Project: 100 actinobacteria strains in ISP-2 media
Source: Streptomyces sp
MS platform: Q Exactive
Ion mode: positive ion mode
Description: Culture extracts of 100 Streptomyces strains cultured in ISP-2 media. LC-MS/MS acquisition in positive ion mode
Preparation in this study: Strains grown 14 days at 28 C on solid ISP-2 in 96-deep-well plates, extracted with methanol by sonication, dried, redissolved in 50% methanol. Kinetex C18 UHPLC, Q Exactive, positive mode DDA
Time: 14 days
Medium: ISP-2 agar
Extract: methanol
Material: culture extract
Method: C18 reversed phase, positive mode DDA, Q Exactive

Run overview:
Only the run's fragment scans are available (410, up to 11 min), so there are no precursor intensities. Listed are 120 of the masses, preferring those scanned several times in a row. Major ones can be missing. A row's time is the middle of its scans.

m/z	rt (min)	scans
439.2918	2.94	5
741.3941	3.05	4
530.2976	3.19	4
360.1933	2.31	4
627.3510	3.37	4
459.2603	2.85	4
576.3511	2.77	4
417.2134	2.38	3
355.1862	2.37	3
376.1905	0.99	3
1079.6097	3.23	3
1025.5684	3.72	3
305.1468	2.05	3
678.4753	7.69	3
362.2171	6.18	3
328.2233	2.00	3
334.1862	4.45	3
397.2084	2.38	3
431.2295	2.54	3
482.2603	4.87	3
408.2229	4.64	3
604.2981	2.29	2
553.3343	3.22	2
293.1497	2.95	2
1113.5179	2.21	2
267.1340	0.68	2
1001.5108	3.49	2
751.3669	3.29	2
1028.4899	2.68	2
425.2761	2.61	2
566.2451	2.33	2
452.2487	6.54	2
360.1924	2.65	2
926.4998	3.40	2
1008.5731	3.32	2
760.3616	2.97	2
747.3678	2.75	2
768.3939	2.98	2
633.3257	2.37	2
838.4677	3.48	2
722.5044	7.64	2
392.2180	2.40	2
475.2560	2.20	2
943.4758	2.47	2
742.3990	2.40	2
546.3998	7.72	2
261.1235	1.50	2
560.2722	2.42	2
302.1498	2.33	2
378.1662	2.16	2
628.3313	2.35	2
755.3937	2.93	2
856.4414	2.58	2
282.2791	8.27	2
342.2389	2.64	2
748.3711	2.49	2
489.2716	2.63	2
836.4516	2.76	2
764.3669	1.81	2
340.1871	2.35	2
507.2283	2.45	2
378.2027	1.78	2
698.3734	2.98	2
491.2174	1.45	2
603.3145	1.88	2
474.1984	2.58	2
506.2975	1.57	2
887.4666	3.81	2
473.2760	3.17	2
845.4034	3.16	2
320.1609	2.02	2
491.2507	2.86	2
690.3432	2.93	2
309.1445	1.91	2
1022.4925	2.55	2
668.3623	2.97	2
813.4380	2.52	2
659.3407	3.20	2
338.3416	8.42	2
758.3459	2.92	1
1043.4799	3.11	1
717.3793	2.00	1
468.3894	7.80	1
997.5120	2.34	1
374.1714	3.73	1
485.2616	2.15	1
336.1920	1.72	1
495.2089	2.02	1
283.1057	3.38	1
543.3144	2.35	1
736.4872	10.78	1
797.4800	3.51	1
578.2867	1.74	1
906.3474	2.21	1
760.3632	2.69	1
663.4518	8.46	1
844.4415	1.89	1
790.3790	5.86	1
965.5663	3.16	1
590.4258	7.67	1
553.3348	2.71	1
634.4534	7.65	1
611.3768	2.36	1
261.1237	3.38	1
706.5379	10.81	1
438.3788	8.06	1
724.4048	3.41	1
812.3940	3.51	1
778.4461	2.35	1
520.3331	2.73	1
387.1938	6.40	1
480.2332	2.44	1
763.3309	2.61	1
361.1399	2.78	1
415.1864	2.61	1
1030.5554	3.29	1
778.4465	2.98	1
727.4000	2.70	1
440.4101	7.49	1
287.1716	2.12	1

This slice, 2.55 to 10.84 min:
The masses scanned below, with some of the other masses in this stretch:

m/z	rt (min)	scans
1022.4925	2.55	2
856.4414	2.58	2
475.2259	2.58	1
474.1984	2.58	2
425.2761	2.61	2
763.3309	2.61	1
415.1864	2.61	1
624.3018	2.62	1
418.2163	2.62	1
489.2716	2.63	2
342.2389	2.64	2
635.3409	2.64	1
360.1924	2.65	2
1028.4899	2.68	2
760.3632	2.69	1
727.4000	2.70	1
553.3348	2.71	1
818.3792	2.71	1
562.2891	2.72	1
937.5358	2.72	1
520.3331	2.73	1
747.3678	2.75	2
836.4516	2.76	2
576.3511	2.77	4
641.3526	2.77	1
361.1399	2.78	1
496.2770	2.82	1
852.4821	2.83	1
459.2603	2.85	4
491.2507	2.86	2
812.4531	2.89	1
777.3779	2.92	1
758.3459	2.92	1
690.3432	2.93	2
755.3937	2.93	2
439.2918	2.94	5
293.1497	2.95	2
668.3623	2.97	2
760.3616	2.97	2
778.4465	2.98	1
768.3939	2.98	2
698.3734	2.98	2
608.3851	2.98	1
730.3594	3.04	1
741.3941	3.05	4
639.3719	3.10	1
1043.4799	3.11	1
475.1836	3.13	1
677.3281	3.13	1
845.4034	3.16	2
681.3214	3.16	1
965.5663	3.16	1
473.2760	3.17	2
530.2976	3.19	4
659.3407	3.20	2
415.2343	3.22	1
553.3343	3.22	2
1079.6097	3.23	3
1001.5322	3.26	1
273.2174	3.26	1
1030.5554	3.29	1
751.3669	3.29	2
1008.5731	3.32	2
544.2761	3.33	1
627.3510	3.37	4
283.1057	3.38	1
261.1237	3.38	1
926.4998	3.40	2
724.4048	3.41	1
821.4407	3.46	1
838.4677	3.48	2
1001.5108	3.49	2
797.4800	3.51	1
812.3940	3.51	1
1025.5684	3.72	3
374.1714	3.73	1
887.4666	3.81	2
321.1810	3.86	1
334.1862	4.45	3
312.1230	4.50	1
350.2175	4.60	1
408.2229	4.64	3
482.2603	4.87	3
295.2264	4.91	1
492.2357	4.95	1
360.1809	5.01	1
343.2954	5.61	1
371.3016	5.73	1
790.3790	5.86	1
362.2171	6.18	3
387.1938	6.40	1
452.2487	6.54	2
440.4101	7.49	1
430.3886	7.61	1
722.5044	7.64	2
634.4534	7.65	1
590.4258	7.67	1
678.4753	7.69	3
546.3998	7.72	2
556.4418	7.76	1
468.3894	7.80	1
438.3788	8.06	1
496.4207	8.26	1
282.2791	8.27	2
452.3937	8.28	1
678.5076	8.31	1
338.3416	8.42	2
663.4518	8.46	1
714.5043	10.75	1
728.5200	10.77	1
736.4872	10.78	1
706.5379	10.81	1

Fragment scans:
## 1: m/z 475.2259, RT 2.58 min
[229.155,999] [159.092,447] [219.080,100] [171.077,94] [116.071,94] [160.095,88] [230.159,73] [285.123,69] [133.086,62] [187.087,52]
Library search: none. Ranked ion formulas (unconfirmed): C25H35N2O5S+ 0.21. Small ions: 171.077 C7H11N2O3+, 159.092 C10H11N2+, 133.086 C6H13O3+, 116.071 C5H10NO2+. Often a marker: 159.092 (tryptophan immonium); isomers are possible.

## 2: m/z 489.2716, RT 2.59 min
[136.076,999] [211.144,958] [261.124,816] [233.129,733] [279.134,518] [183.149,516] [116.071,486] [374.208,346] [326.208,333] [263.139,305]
[M+H]+ of C25H36N4O6; a weak lead is CC(C)CC(N)C(=O)N1CCCC1C(=O)NC(Cc1ccc(O)cc1)C(=O)N1CCCC1C(=O)O or something close to it. Estimated probability 0.52. Likely class: Polypeptides.
Peak assignments: m/z 116.071 C5H10NO2+; m/z 136.076 C8H10NO+; m/z 183.149 C10H19N2O+; m/z 211.144 C11H19N2O2+; m/z 233.129 C13H17N2O2+; m/z 261.124 C14H17N2O3+; m/z 263.139 C14H19N2O3+; m/z 279.134 C14H19N2O4+; m/z 326.208 C16H28N3O4+; m/z 374.208 C20H28N3O4+
Structure candidates for C25H36N4O6 [M+H]+, most likely first: CC(C)CC(N)C(=O)N1CCCC1C(=O)NC(Cc1ccc(O)cc1)C(=O)N1CCCC1C(=O)O, p=0.34; CCC(C)C(N)C(=O)N1CCCC1C(=O)NC(Cc1ccc(O)cc1)C(=O)N1CCCC1C(=O)O (in silico), p=0.06; something else, p=0.60

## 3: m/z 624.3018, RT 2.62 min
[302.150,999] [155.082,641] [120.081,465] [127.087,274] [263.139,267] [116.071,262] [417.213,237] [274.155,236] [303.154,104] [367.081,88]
Best ion formula, uncertain: C32H42N5O8+. Estimated probability 0.84.
Peak assignments: m/z 116.071 C5H10NO2+; m/z 120.081 C8H10N+; m/z 127.087 C6H11N2O+; m/z 155.082 C7H11N2O2+; m/z 263.139 C14H19N2O3+; m/z 274.155 C15H20N3O2+; m/z 302.150 C16H20N3O3+; m/z 367.081 C20H15O7+; m/z 417.213 C21H29N4O5+

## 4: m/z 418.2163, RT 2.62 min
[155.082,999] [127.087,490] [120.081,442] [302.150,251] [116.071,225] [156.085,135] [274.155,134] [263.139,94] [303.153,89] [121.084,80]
Likely formula C21H28N4O5 ([M+H]+, ion C21H29N4O5+). Estimated probability 0.88. Likely class: Polypeptides. What was isolated is the M+1 isotope of that ion.

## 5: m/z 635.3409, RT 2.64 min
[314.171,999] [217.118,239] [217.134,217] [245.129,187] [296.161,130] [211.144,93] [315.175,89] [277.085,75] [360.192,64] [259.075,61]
Likely formula C30H46N6O9 ([M+H]+, ion C30H47N6O9+). Estimated probability 0.75.
Peak assignments: m/z 211.144 C11H19N2O2+; m/z 217.134 C13H17N2O+; m/z 245.129 C14H17N2O2+; m/z 259.075 C18H11O2+; m/z 277.085 C18H13O3+; m/z 296.161 C14H22N3O4+; m/z 314.171 C14H24N3O5+; m/z 360.192 C19H26N3O4+
Structure candidates for C30H46N6O9 [M+H]+, most likely first: CC(C)CC(NC(=O)C1CCCN1C(=O)C1CCC(=O)N1)C(=O)N1CCCC1C(=O)N1CCCC1C(=O)NC(C(=O)O)C(C)O (in silico), p=0.10; CCC(C)C(NC(=O)C1CCCN1C(=O)C1CCC(=O)N1)C(=O)N1CCCC1C(=O)N1CCCC1C(=O)NC(C(=O)O)C(C)O (in silico), p=0.03; something else, p=0.87

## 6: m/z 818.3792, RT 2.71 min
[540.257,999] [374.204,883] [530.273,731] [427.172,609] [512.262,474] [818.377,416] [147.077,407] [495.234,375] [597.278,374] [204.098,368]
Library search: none. No confident formula. Small ions: 147.077 C5H11N2O3+.

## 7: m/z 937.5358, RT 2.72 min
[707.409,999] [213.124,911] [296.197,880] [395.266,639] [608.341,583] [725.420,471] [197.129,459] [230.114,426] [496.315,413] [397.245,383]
Best ion formula, uncertain: C43H73N10O13+. Estimated probability 0.56.
Peak assignments: m/z 197.129 C10H17N2O2+; m/z 213.124 C10H17N2O3+; m/z 296.197 C15H26N3O3+

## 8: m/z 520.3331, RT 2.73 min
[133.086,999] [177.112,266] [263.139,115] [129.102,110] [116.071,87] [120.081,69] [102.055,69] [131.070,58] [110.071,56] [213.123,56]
[M+NH4]+ of C22H46O12; probably undecaethylene glycol, OCCOCCOCCOCCOCCOCCOCCOCCOCCOCCOCCO or a near isomer. Estimated probability 0.75. Likely class: Organooxygen compounds.
Peak assignments: m/z 131.070 C6H11O3+; m/z 133.086 C6H13O3+; m/z 177.112 C8H17O4+
Structure candidates for C22H46O12 [M+NH4]+, most likely first: undecaethylene glycol, OCCOCCOCCOCCOCCOCCOCCOCCOCCOCCOCCO, p=0.37; something else, p=0.63

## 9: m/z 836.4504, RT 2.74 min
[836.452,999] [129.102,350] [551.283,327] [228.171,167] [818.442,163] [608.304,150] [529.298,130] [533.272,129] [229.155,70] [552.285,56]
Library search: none. No confident formula. Losses from the precursor: H2O to 818.442.

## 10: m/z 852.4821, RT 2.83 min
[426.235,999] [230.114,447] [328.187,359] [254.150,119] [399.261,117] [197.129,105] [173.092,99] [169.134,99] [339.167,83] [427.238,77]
Best ion formula, uncertain: C39H66N9O12+. Estimated probability 0.53.
Peak assignments: m/z 169.134 C9H17N2O+; m/z 173.092 C7H13N2O3+; m/z 197.129 C10H17N2O2+; m/z 254.150 C12H20N3O3+

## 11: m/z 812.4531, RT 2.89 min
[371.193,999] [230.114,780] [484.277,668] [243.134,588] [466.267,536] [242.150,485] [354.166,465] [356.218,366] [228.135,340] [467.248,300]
Likely formula C36H61N9O12 ([M+H]+, ion C36H62N9O12+). Estimated probability 0.72.
Peak assignments: m/z 228.135 C10H18N3O3+; m/z 242.150 C11H20N3O3+

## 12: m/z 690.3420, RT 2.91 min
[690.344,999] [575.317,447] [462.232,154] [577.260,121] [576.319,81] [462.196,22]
Best ion formula, uncertain: C30H49N7NaO10+. Estimated probability 0.58.

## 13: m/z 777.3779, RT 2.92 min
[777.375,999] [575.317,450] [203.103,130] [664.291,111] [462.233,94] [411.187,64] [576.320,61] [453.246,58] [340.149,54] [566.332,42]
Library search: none. No confident formula.

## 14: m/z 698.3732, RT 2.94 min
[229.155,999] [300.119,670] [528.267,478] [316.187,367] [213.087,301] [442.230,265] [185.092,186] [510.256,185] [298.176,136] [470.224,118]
Best ion formula, uncertain: C31H52N7O11+. Estimated probability 0.59.
Peak assignments: m/z 185.092 C8H13N2O3+; m/z 229.155 C11H21N2O3+; m/z 470.224 C20H32N5O8+; m/z 510.256 C23H36N5O8+; m/z 528.267 C23H38N5O9+

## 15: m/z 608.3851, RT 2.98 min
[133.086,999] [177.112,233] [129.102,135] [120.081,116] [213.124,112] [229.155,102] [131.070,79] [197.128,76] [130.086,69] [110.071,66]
Likely HO-PEG13-OH, OCCOCCOCCOCCOCCOCCOCCOCCOCCOCCOCCOCCOCCO (C26H54O14, [M+NH4]+). Estimated probability 0.89. Likely class: Organooxygen compounds.
Peak assignments: m/z 131.070 C6H11O3+; m/z 133.086 C6H13O3+; m/z 177.112 C8H17O4+
Structure candidates for C26H54O14 [M+NH4]+, most likely first: HO-PEG13-OH, OCCOCCOCCOCCOCCOCCOCCOCCOCCOCCOCCOCCOCCO, p=0.89; something else, p=0.11

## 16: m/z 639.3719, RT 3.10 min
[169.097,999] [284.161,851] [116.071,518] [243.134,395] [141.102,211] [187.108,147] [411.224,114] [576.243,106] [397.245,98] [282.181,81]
Best ion formula, uncertain: C30H51N6O9+. Estimated probability 0.62.
Peak assignments: m/z 116.071 C5H10NO2+; m/z 141.102 C7H13N2O+; m/z 169.097 C8H13N2O2+; m/z 187.108 C8H15N2O3+; m/z 282.181 C14H24N3O3+; m/z 284.161 C13H22N3O4+; m/z 411.224 C19H31N4O6+

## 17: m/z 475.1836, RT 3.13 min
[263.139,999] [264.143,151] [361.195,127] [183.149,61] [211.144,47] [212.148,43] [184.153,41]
Best ion formula, uncertain: C22H27N4O8+. Estimated probability 0.81.
Peak assignments: m/z 183.149 C10H19N2O+; m/z 211.144 C11H19N2O2+; m/z 263.139 C14H19N2O3+

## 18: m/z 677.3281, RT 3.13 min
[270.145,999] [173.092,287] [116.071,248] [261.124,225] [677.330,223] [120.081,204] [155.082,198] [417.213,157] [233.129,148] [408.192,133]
[M+H]+ of C35H44N6O8; probably NC(Cc1ccc(O)cc1)C(=O)N1CCCC1C(=O)NC(Cc1ccccc1)C(=O)N1CCCC1C(=O)NCC(=O)N1CCCC1C(=O)O or a near isomer. Estimated probability 0.72. Likely class: Carboxylic acids and derivatives.
Peak assignments: m/z 116.071 C5H10NO2+; m/z 120.081 C8H10N+; m/z 155.082 C7H11N2O2+; m/z 173.092 C7H13N2O3+; m/z 233.129 C13H17N2O2+; m/z 261.124 C14H17N2O3+; m/z 270.145 C12H20N3O4+; m/z 408.192 C23H26N3O4+; m/z 417.213 C21H29N4O5+; m/z 677.330 C35H45N6O8+ (precursor)

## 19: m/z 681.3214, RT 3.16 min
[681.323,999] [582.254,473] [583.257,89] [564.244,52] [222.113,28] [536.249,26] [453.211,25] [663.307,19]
Likely formula C32H46N6O9 ([M+Na]+, ion C32H46N6NaO9+). Estimated probability 0.84.
Peak assignments: m/z 222.113 C12H16NO3+; m/z 681.323 C32H46N6NaO9+ (precursor)

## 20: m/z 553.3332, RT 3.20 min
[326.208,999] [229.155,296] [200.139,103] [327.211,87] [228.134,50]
Likely formula C26H44N6O7 ([M+H]+, ion C26H45N6O7+). Estimated probability 0.88. Likely class: Polypeptides.
Peak assignments: m/z 200.139 C9H18N3O2+; m/z 228.134 C10H18N3O3+; m/z 229.155 C11H21N2O3+; m/z 326.208 C16H28N3O4+
Structure candidates for C26H44N6O7 [M+H]+, most likely first: CCC(C)C(NC(=O)C(N)CC(N)=O)C(=O)N1CCCC1C(=O)N1CCCC1C(=O)NC(CC(C)C)C(=O)O, p=0.47; something else, p=0.53

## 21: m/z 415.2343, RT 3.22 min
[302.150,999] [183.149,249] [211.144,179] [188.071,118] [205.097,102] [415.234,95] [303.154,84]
Likely formula C22H30N4O4 ([M+H]+, ion C22H31N4O4+). Estimated probability 1.00. Likely class: Carboxylic acids and derivatives.
Peak assignments: m/z 183.149 C10H19N2O+; m/z 188.071 C11H10NO2+; m/z 205.097 C11H13N2O2+; m/z 211.144 C11H19N2O2+; m/z 302.150 C16H20N3O3+; m/z 415.234 C22H31N4O4+ (precursor)
Structure candidates for C22H30N4O4 [M+H]+, most likely first: CC(C)CC(N)C(=O)N1CCCC1C(=O)NC(Cc1c[nH]c2ccccc12)C(=O)O, p=0.11; CCC(C)C(N)C(=O)N1CCCC1C(=O)NC(Cc1c[nH]c2ccccc12)C(=O)O, p=0.06; something else, p=0.83

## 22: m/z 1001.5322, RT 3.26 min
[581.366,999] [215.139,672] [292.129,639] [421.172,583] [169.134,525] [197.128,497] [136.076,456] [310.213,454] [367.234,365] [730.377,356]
[M+H]+ of C47H72N10O14; a weak lead is CC(C)CC(NC(=O)C(NC(=O)C1CCCN1C(=O)C(CCC(=O)O)NC(=O)C(CCC(N)=O)NC(=O)C(N)Cc1ccc(O)cc1)C(C)C)C(=O)NCC(=O)N1CCCC1C(=O)NC(C(=O)O)C(C)C or something close to it. Estimated probability 0.50.
Peak assignments: m/z 136.076 C8H10NO+; m/z 169.134 C9H17N2O+; m/z 197.128 C10H17N2O2+; m/z 215.139 C10H19N2O3+; m/z 310.213 C16H28N3O3+
Structure candidates for C47H72N10O14 [M+H]+, most likely first: CC(C)CC(NC(=O)C(NC(=O)C1CCCN1C(=O)C(CCC(=O)O)NC(=O)C(CCC(N)=O)NC(=O)C(N)Cc1ccc(O)cc1)C(C)C)C(=O)NCC(=O)N1CCCC1C(=O)NC(C(=O)O)C(C)C, p=0.37; something else, p=0.63

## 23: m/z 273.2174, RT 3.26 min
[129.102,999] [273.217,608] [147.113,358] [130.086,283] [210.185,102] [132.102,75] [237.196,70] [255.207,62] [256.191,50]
C14H28N2O3, [M+H]+: Lys-C8:0 or an isomer (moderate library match). C(CCCCCC)C(=O)NC(CCCCN)C(=O)O.
Peak assignments: m/z 130.086 C6H12NO2+; m/z 147.113 C6H15N2O2+; m/z 210.185 C13H24NO+; m/z 237.196 C14H25N2O+; m/z 255.207 C14H27N2O2+; m/z 256.191 C14H26NO3+; m/z 273.217 C14H29N2O3+ (precursor)

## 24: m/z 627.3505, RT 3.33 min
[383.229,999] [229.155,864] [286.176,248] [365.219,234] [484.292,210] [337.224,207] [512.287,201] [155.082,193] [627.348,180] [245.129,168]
Likely formula C32H46N6O7 ([M+H]+, ion C32H47N6O7+). Estimated probability 0.91. Likely class: Polypeptides.
Peak assignments: m/z 155.082 C7H11N2O2+; m/z 229.155 C11H21N2O3+; m/z 245.129 C14H17N2O2+; m/z 286.176 C13H24N3O4+; m/z 365.219 C18H29N4O4+; m/z 383.229 C18H31N4O5+; m/z 484.292 C26H38N5O4+; m/z 512.287 C27H38N5O5+; m/z 627.348 C32H47N6O7+ (precursor)
Structure candidates for C32H46N6O7 [M+H]+, most likely first: Isoleucine, L-prolyl-phenylalanyl-prolylglycyl-prolyl-, CCC(C)C(NC(=O)C1CCCN1C(=O)CNC(=O)C1CCCN1C(=O)C(Cc1ccccc1)NC(=O)C1CCCN1)C(=O)O, p=0.12; CC(C)CC(NC(=O)C1CCCN1C(=O)CNC(=O)C1CCCN1C(=O)C(N)Cc1ccccc1)C(=O)N1CCCC1C(=O)O (in silico), p=0.03; something else, p=0.85

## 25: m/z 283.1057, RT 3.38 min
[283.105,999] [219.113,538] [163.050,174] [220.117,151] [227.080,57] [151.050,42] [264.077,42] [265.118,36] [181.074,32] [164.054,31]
Best ion formula, uncertain: C14H16N2NaO3+. Estimated probability 0.58.
Peak assignments: m/z 151.050 C7H7N2O2+; m/z 163.050 C8H7N2O2+; m/z 181.074 C10H10N2Na+; m/z 219.113 C12H15N2O2+; m/z 227.080 C11H12N2NaO2+; m/z 283.105 C14H16N2NaO3+ (precursor)

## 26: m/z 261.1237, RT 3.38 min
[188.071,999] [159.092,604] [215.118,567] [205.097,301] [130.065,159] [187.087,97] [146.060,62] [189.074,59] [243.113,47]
The ion is C14H17N2O3+. Estimated probability 1.00. Likely class: Carboxylic acids and derivatives. Possibly formed in the source.
Peak assignments: m/z 130.065 C9H8N+; m/z 146.060 C9H8NO+; m/z 159.092 C10H11N2+; m/z 187.087 C11H11N2O+; m/z 188.071 C11H10NO2+; m/z 205.097 C11H13N2O2+; m/z 215.118 C13H15N2O+; m/z 243.113 C14H15N2O2+

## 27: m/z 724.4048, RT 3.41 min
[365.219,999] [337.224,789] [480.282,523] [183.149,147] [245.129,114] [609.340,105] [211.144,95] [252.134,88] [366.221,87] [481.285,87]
Likely formula C37H53N7O8 ([M+H]+, ion C37H54N7O8+). Estimated probability 0.98. Likely class: Polypeptides.
Peak assignments: m/z 183.149 C10H19N2O+; m/z 211.144 C11H19N2O2+; m/z 245.129 C14H17N2O2+; m/z 252.134 C12H18N3O3+; m/z 480.282 C23H38N5O6+
Structure candidates for C37H53N7O8 [M+H]+, most likely first: CCC(C)C(NC(=O)C1CCCN1C(=O)CNC(=O)C1CCCN1C(=O)C(Cc1ccccc1)NC(=O)C1CCCN1)C(=O)N1CCCC1C(=O)O (in silico), p=0.15; CC(C)CC(NC(=O)C1CCCN1C(=O)CNC(=O)C1CCCN1C(=O)C(Cc1ccccc1)NC(=O)C1CCCN1)C(=O)N1CCCC1C(=O)O (in silico), p=0.03; something else, p=0.82

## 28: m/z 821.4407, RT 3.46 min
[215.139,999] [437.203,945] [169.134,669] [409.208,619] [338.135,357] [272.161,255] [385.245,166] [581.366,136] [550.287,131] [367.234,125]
Likely formula C38H60N8O12 ([M+H]+, ion C38H61N8O12+). Estimated probability 0.93. Likely class: Polypeptides.
Peak assignments: m/z 169.134 C9H17N2O+; m/z 215.139 C10H19N2O3+
Structure candidates for C38H60N8O12 [M+H]+, most likely first: CC(C)CC(NC(=O)C(NC(=O)C1CCCN1C(=O)C(CCC(=O)O)NC(=O)C1CCC(=O)N1)C(C)C)C(=O)NCC(=O)N1CCCC1C(=O)NC(C(=O)O)C(C)C (in silico), p=0.20; something else, p=0.80

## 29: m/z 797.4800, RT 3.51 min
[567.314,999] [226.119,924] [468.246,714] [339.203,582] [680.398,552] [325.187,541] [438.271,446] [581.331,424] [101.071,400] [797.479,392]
Likely formula C37H64N8O11 ([M+H]+, ion C37H65N8O11+). Estimated probability 0.81.
Peak assignments: m/z 101.071 C4H9N2O+; m/z 226.119 C10H16N3O3+; m/z 797.479 C37H65N8O11+ (precursor)

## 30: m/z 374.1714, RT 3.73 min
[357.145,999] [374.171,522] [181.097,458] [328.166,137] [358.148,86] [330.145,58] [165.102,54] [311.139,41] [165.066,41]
The ion is C19H24N3O5+. Estimated probability 0.98.
Peak assignments: m/z 165.066 C8H9N2O2+; m/z 165.102 C9H13N2O+; m/z 181.097 C9H13N2O2+; m/z 311.139 C18H19N2O3+; m/z 328.166 C18H22N3O3+; m/z 330.145 C17H20N3O4+; m/z 357.145 C19H21N2O5+; m/z 374.171 C19H24N3O5+ (precursor)

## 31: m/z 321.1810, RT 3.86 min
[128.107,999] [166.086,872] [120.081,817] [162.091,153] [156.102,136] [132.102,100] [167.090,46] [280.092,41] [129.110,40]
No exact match. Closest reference: Valylphenylalanine, CC(C)C(N)C(=O)NC(Cc1ccccc1)C(=O)O ([M+H]+ 265.1547), shifted by +56.0262 (+C3H4O). So [M+H]+ of C17H24N2O4. The link is tentative.
Peak assignments: m/z 120.081 C8H10N+; m/z 128.107 C7H14NO+; m/z 166.086 C9H12NO2+

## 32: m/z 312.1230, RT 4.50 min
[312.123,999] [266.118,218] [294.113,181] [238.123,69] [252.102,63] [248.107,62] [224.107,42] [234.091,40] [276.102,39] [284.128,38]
The ion is C18H18NO4+. Estimated probability 0.99.
Peak assignments: m/z 224.107 C15H14NO+; m/z 234.091 C16H12NO+; m/z 238.123 C16H16NO+; m/z 248.107 C17H14NO+; m/z 252.102 C16H14NO2+; m/z 266.118 C17H16NO2+; m/z 276.102 C18H14NO2+; m/z 284.128 C17H18NO3+; m/z 294.113 C18H16NO3+; m/z 312.123 C18H18NO4+ (precursor)

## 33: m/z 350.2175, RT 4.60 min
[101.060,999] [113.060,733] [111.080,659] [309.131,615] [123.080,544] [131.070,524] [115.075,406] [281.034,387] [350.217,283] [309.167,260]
The ion is C16H32NO7+. Estimated probability 0.97.
Peak assignments: m/z 101.060 C5H9O2+; m/z 111.080 C7H11O+; m/z 113.060 C6H9O2+; m/z 115.075 C6H11O2+; m/z 123.080 C8H11O+; m/z 131.070 C6H11O3+; m/z 350.217 C16H32NO7+ (precursor)

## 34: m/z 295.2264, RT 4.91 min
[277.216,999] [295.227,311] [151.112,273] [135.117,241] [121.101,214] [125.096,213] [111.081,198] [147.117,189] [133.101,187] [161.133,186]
The ion is C18H31O3+. Estimated probability 1.00.
Peak assignments: m/z 111.081 C7H11O+; m/z 121.101 C9H13+; m/z 125.096 C8H13O+; m/z 133.101 C10H13+; m/z 135.117 C10H15+; m/z 147.117 C11H15+; m/z 151.112 C10H15O+; m/z 161.133 C12H17+; m/z 277.216 C18H29O2+; m/z 295.227 C18H31O3+ (precursor)

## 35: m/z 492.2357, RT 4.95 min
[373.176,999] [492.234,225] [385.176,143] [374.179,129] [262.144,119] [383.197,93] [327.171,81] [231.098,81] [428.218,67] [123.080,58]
Likely formula C24H33N3O8 ([M+H]+, ion C24H34N3O8+). Estimated probability 0.88. Likely class: Carboxylic acids and derivatives.
Peak assignments: m/z 123.080 C8H11O+; m/z 231.098 C9H15N2O5+; m/z 262.144 C15H20NO3+; m/z 327.171 C19H23N2O3+; m/z 373.176 C20H25N2O5+; m/z 383.197 C22H27N2O4+; m/z 385.176 C21H25N2O5+; m/z 428.218 C23H30N3O5+; m/z 492.234 C24H34N3O8+ (precursor)

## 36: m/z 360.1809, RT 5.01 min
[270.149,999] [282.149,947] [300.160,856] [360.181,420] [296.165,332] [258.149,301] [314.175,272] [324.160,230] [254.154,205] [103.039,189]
Likely formula C20H25NO5 ([M+H]+, ion C20H26NO5+). Estimated probability 0.78.
Peak assignments: m/z 103.039 C4H7O3+; m/z 254.154 C17H20NO+; m/z 258.149 C16H20NO2+; m/z 270.149 C17H20NO2+; m/z 282.149 C18H20NO2+; m/z 296.165 C19H22NO2+; m/z 300.160 C18H22NO3+; m/z 314.175 C19H24NO3+; m/z 324.160 C20H22NO3+; m/z 360.181 C20H26NO5+ (precursor)

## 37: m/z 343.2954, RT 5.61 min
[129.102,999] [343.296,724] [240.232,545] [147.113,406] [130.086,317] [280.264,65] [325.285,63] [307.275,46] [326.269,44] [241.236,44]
The ion is C19H39N2O3+. Estimated probability 1.00. Likely class: Carboxylic acids and derivatives.
Peak assignments: m/z 130.086 C6H12NO2+; m/z 147.113 C6H15N2O2+; m/z 240.232 C15H30NO+; m/z 280.264 C18H34NO+; m/z 307.275 C19H35N2O+; m/z 325.285 C19H37N2O2+; m/z 326.269 C19H36NO3+; m/z 343.296 C19H39N2O3+ (precursor)

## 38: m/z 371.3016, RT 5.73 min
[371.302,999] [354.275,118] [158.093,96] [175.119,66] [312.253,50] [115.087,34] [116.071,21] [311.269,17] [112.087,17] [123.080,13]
Likely formula C19H38N4O3 ([M+H]+, ion C19H39N4O3+). Estimated probability 0.95. Likely class: Carboxylic acids and derivatives.
Peak assignments: m/z 112.087 C5H10N3+; m/z 115.087 C5H11N2O+; m/z 116.071 C5H10NO2+; m/z 123.080 C8H11O+; m/z 158.093 C6H12N3O2+; m/z 175.119 C6H15N4O2+; m/z 311.269 C18H35N2O2+; m/z 312.253 C18H34NO3+; m/z 354.275 C19H36N3O3+; m/z 371.302 C19H39N4O3+ (precursor)

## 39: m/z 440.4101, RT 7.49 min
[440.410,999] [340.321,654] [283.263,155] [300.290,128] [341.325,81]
Likely formula C27H53NO3 ([M+H]+, ion C27H54NO3+). Estimated probability 0.96. Likely class: Fatty Acyls.
Peak assignments: m/z 283.263 C18H35O2+; m/z 300.290 C18H38NO2+; m/z 340.321 C21H42NO2+; m/z 440.410 C27H54NO3+ (precursor)
Structure candidates for C27H53NO3 [M+H]+, most likely first: CCCCCCCCCCCCCCCC(=O)OCCN1C(C)(C)CC(O)CC1(C)C (in silico), p=0.21; something else, p=0.79

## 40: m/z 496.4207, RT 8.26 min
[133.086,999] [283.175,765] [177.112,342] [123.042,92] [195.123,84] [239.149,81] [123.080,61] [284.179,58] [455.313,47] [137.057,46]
Likely formula C26H54O7 ([M+NH4]+, ion C26H58NO7+). Estimated probability 0.92. Likely class: Organooxygen compounds.
Peak assignments: m/z 123.080 C8H11O+; m/z 195.123 C8H19O5+; m/z 239.149 C10H23O6+; m/z 283.175 C12H27O7+
Structure candidates for C26H54O7 [M+NH4]+, most likely first: 3,6,9,12,15,18-Hexaoxadotriacontan-1-ol, CCCCCCCCCCCCCCOCCOCCOCCOCCOCCOCCO, p=0.43; CCCCCCCCCCCCC(C)OCCOCCOCCOCCOCCOCCO (in silico), p=0.07; something else, p=0.50

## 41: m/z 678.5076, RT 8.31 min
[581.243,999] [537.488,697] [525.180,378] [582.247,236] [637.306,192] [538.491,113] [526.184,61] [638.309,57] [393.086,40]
phosphatidylethanolamine; PE 31:0; C36H72NO8P; [M+H]+. Sum composition; the individual chains are not resolved.
Peak assignments: m/z 537.488 C34H65O4+

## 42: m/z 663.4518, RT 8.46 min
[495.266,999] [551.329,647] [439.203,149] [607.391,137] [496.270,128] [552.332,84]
[M+H]+, C42H63O4P, CC(C)(C)c1ccc(OP(=O)(Oc2ccc(C(C)(C)C)cc2C(C)(C)C)Oc2ccc(C(C)(C)C)cc2C(C)(C)C)c(C(C)(C)C)c1, Tris(2,4-di-tert-butylphenyl)phosphate [level 2]. Compound class: Organic acids and derivatives > Organic phosphoric acids and derivatives.
Peak assignments: m/z 439.203 C26H32O4P+; m/z 495.266 C30H40O4P+; m/z 551.329 C34H48O4P+; m/z 607.391 C38H56O4P+

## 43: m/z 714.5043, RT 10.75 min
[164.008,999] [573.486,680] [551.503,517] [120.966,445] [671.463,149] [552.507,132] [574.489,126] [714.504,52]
Likely formula C37H74NO8P ([M+Na]+, ion C37H74NNaO8P+). Estimated probability 0.95. Likely class: Glycerophospholipids.
Peak assignments: m/z 164.008 C2H8NNaO4P+; m/z 573.486 C35H66NaO4+; m/z 671.463 C35H69NaO8P+; m/z 714.504 C37H74NNaO8P+ (precursor)

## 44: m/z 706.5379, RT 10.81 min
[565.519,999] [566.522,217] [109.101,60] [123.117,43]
Level 3: PE 33:0 | C38H76NO8P | [M+H]+.
Peak assignments: m/z 109.101 C8H13+; m/z 123.117 C9H15+; m/z 565.519 C36H69O4+

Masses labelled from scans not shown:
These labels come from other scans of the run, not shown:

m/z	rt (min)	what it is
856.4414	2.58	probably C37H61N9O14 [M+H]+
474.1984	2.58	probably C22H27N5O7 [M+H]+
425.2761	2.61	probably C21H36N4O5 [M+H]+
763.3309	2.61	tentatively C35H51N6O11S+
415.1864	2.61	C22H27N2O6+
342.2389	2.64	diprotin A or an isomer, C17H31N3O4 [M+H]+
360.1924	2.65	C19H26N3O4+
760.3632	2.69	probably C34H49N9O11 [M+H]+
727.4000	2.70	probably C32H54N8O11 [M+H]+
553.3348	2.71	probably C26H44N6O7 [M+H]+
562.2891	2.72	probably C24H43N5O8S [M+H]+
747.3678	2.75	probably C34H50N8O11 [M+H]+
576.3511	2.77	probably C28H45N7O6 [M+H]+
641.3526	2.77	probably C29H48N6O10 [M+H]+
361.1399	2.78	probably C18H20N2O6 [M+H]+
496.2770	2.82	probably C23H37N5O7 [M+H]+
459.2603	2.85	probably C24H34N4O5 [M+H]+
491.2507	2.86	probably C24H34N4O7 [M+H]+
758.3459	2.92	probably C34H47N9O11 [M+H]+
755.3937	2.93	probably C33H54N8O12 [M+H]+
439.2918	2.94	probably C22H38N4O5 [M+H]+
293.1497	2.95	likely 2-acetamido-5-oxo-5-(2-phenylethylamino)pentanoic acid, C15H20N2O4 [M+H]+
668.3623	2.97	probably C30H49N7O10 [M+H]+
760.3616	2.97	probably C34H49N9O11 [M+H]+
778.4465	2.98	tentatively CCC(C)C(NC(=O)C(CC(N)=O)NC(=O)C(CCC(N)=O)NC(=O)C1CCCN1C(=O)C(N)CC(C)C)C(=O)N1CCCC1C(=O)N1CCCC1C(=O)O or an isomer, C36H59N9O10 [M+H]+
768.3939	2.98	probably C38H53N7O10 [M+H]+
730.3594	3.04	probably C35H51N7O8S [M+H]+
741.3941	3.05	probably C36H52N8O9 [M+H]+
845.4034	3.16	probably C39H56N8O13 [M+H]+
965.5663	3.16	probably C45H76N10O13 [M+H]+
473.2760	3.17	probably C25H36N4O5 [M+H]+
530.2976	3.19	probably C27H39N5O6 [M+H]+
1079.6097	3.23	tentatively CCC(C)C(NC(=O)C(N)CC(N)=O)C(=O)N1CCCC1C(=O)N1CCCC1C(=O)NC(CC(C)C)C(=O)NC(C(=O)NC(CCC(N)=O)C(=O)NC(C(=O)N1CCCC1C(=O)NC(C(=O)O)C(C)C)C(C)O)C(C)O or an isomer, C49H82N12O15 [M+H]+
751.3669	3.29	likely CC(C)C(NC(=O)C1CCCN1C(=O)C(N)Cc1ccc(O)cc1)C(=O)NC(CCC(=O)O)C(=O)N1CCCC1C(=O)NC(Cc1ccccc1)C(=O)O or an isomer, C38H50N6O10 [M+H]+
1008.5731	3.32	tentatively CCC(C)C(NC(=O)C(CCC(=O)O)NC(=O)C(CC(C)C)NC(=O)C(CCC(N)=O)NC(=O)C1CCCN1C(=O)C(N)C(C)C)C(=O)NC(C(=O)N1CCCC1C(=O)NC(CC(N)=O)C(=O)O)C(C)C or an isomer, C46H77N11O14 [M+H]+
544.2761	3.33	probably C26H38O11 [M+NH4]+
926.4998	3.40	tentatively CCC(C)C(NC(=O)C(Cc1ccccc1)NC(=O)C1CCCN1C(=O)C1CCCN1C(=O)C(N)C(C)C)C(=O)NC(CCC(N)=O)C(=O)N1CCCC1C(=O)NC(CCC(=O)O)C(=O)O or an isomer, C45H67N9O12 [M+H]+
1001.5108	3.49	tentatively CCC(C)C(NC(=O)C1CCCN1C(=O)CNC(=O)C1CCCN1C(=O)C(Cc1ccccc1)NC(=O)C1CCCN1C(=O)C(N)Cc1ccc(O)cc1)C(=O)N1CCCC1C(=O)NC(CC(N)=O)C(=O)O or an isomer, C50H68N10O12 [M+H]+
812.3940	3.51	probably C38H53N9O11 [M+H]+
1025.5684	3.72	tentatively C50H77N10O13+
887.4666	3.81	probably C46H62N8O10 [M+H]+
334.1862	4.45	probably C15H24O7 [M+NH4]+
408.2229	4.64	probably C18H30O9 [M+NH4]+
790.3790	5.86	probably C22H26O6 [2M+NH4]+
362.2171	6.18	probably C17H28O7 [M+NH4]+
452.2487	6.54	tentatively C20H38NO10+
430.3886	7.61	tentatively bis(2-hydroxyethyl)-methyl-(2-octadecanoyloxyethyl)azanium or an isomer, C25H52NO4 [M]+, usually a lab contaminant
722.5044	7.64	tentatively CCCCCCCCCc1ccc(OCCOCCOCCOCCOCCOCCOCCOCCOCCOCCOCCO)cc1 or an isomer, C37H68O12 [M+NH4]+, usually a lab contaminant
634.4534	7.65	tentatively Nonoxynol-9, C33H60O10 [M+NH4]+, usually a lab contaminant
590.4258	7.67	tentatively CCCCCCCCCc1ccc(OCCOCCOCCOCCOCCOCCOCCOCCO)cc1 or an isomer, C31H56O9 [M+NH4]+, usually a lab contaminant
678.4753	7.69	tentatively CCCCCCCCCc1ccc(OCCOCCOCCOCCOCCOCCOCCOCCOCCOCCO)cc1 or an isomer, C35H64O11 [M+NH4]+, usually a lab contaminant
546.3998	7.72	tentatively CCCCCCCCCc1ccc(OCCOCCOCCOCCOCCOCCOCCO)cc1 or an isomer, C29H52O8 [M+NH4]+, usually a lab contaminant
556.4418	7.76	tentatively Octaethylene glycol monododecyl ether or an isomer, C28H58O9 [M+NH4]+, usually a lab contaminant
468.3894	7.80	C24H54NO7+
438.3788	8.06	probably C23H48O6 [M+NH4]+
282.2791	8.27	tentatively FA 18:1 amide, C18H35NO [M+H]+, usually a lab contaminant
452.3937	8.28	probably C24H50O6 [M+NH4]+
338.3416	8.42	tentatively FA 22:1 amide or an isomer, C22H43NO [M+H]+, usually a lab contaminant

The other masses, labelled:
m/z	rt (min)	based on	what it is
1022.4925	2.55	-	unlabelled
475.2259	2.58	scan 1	unlabelled
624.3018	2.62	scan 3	tentatively C32H42N5O8+
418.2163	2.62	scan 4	perhaps an isotope peak of C21H29N4O5+
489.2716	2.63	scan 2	tentatively CC(C)CC(N)C(=O)N1CCCC1C(=O)NC(Cc1ccc(O)cc1)C(=O)N1CCCC1C(=O)O or an isomer, C25H36N4O6 [M+H]+
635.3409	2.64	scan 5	probably C30H46N6O9 [M+H]+
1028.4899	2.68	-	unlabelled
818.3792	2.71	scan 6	unlabelled
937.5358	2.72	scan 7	tentatively C43H73N10O13+
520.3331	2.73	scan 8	likely undecaethylene glycol or an isomer, C22H46O12 [M+NH4]+, usually a lab contaminant
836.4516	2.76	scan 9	unlabelled
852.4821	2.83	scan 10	tentatively C39H66N9O12+
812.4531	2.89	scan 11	probably C36H61N9O12 [M+H]+
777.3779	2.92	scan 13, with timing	probably [M+Na]+ of the molecule that gives 755.3937 (C33H54N8O12)
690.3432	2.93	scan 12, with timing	probably [M+Na]+ of the molecule that gives 668.3623 (C30H49N7O10)
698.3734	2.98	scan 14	tentatively C31H52N7O11+
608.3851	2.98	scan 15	likely HO-PEG13-OH, C26H54O14 [M+NH4]+, usually a lab contaminant
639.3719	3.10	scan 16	tentatively C30H51N6O9+
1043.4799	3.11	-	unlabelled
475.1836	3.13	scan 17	tentatively C22H27N4O8+
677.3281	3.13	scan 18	likely NC(Cc1ccc(O)cc1)C(=O)N1CCCC1C(=O)NC(Cc1ccccc1)C(=O)N1CCCC1C(=O)NCC(=O)N1CCCC1C(=O)O or an isomer, C35H44N6O8 [M+H]+
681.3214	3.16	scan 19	probably C32H46N6O9 [M+Na]+
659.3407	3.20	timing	probably [M+H]+ of the molecule that gives 681.3214 (C32H46N6O9)
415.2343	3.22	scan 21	probably C22H30N4O4 [M+H]+
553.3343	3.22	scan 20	probably C26H44N6O7 [M+H]+
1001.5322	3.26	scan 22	tentatively CC(C)CC(NC(=O)C(NC(=O)C1CCCN1C(=O)C(CCC(=O)O)NC(=O)C(CCC(N)=O)NC(=O)C(N)Cc1ccc(O)cc1)C(C)C)C(=O)NCC(=O)N1CCCC1C(=O)NC(C(=O)O)C(C)C or an isomer, C47H72N10O14 [M+H]+
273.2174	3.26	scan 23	tentatively Lys-C8:0 or an isomer, C14H28N2O3 [M+H]+
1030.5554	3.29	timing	probably [M+Na]+ of the molecule that gives 1008.5731 (C46H77N11O14)
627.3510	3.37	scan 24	probably C32H46N6O7 [M+H]+
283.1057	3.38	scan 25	tentatively C14H16N2NaO3+
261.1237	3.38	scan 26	C14H17N2O3+
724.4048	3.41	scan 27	probably C37H53N7O8 [M+H]+
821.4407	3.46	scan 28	probably C38H60N8O12 [M+H]+
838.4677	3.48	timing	probably [M+NH4]+ of the molecule that gives 821.4407 (C38H60N8O12)
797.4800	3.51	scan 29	probably C37H64N8O11 [M+H]+
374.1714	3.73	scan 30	C19H24N3O5+
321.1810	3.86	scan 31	probably C17H24N2O4 [M+H]+
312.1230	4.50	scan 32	C18H18NO4+
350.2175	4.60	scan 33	C16H32NO7+
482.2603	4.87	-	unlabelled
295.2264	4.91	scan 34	C18H31O3+
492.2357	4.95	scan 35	probably C24H33N3O8 [M+H]+
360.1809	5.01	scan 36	probably C20H25NO5 [M+H]+
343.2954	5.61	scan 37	C19H39N2O3+
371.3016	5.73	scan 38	probably C19H38N4O3 [M+H]+
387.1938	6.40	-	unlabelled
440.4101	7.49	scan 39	probably C27H53NO3 [M+H]+
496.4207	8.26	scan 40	probably C26H54O7 [M+NH4]+
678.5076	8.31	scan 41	PE 31:0, C36H72NO8P [M+H]+
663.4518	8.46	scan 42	putatively Tris(2,4-di-tert-butylphenyl)phosphate, C42H63O4P [M+H]+, usually a lab contaminant
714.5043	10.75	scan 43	probably C37H74NO8P [M+Na]+
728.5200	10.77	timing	probably [M+Na]+ of the molecule that gives 706.5379 (PE 33:0)
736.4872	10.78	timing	probably [M+2Na-H]+ of the molecule that gives 714.5043 (C37H74NO8P)
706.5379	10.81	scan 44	PE 33:0, C38H76NO8P [M+H]+

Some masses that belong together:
- At 2.93 min, 2 masses probably come from one molecule, C33H54N8O12: 755.3937 [M+H]+ and 777.3779 [M+Na]+.
- At 2.97 min, 2 masses probably come from one molecule, C30H49N7O10: 668.3623 [M+H]+ and 690.3432 [M+Na]+.
- At 3.16 min, 2 masses probably come from one molecule, C32H46N6O9: 681.3214 [M+Na]+ and 659.3407 [M+H]+.
- At 3.32 min, 2 masses probably come from one molecule, tentatively CCC(C)C(NC(=O)C(CCC(=O)O)NC(=O)C(CC(C)C)NC(=O)C(CCC(N)=O)NC(=O)C1CCCN1C(=O)C(N)C(C)C)C(=O)NC(C(=O)N1CCCC1C(=O)NC(CC(N)=O)C(=O)O)C(C)C or an isomer (C46H77N11O14): 1008.5731 [M+H]+ and 1030.5554 [M+Na]+.
- At 3.46 min, 2 masses probably come from one molecule, C38H60N8O12: 821.4407 [M+H]+ and 838.4677 [M+NH4]+.
- At 10.75 min, 2 masses probably come from one molecule, C37H74NO8P: 714.5043 [M+Na]+ and 736.4872 [M+2Na-H]+.
- At 10.81 min, 2 masses probably come from one molecule, PE 33:0 (C38H76NO8P): 706.5379 [M+H]+ and 728.5200 [M+Na]+.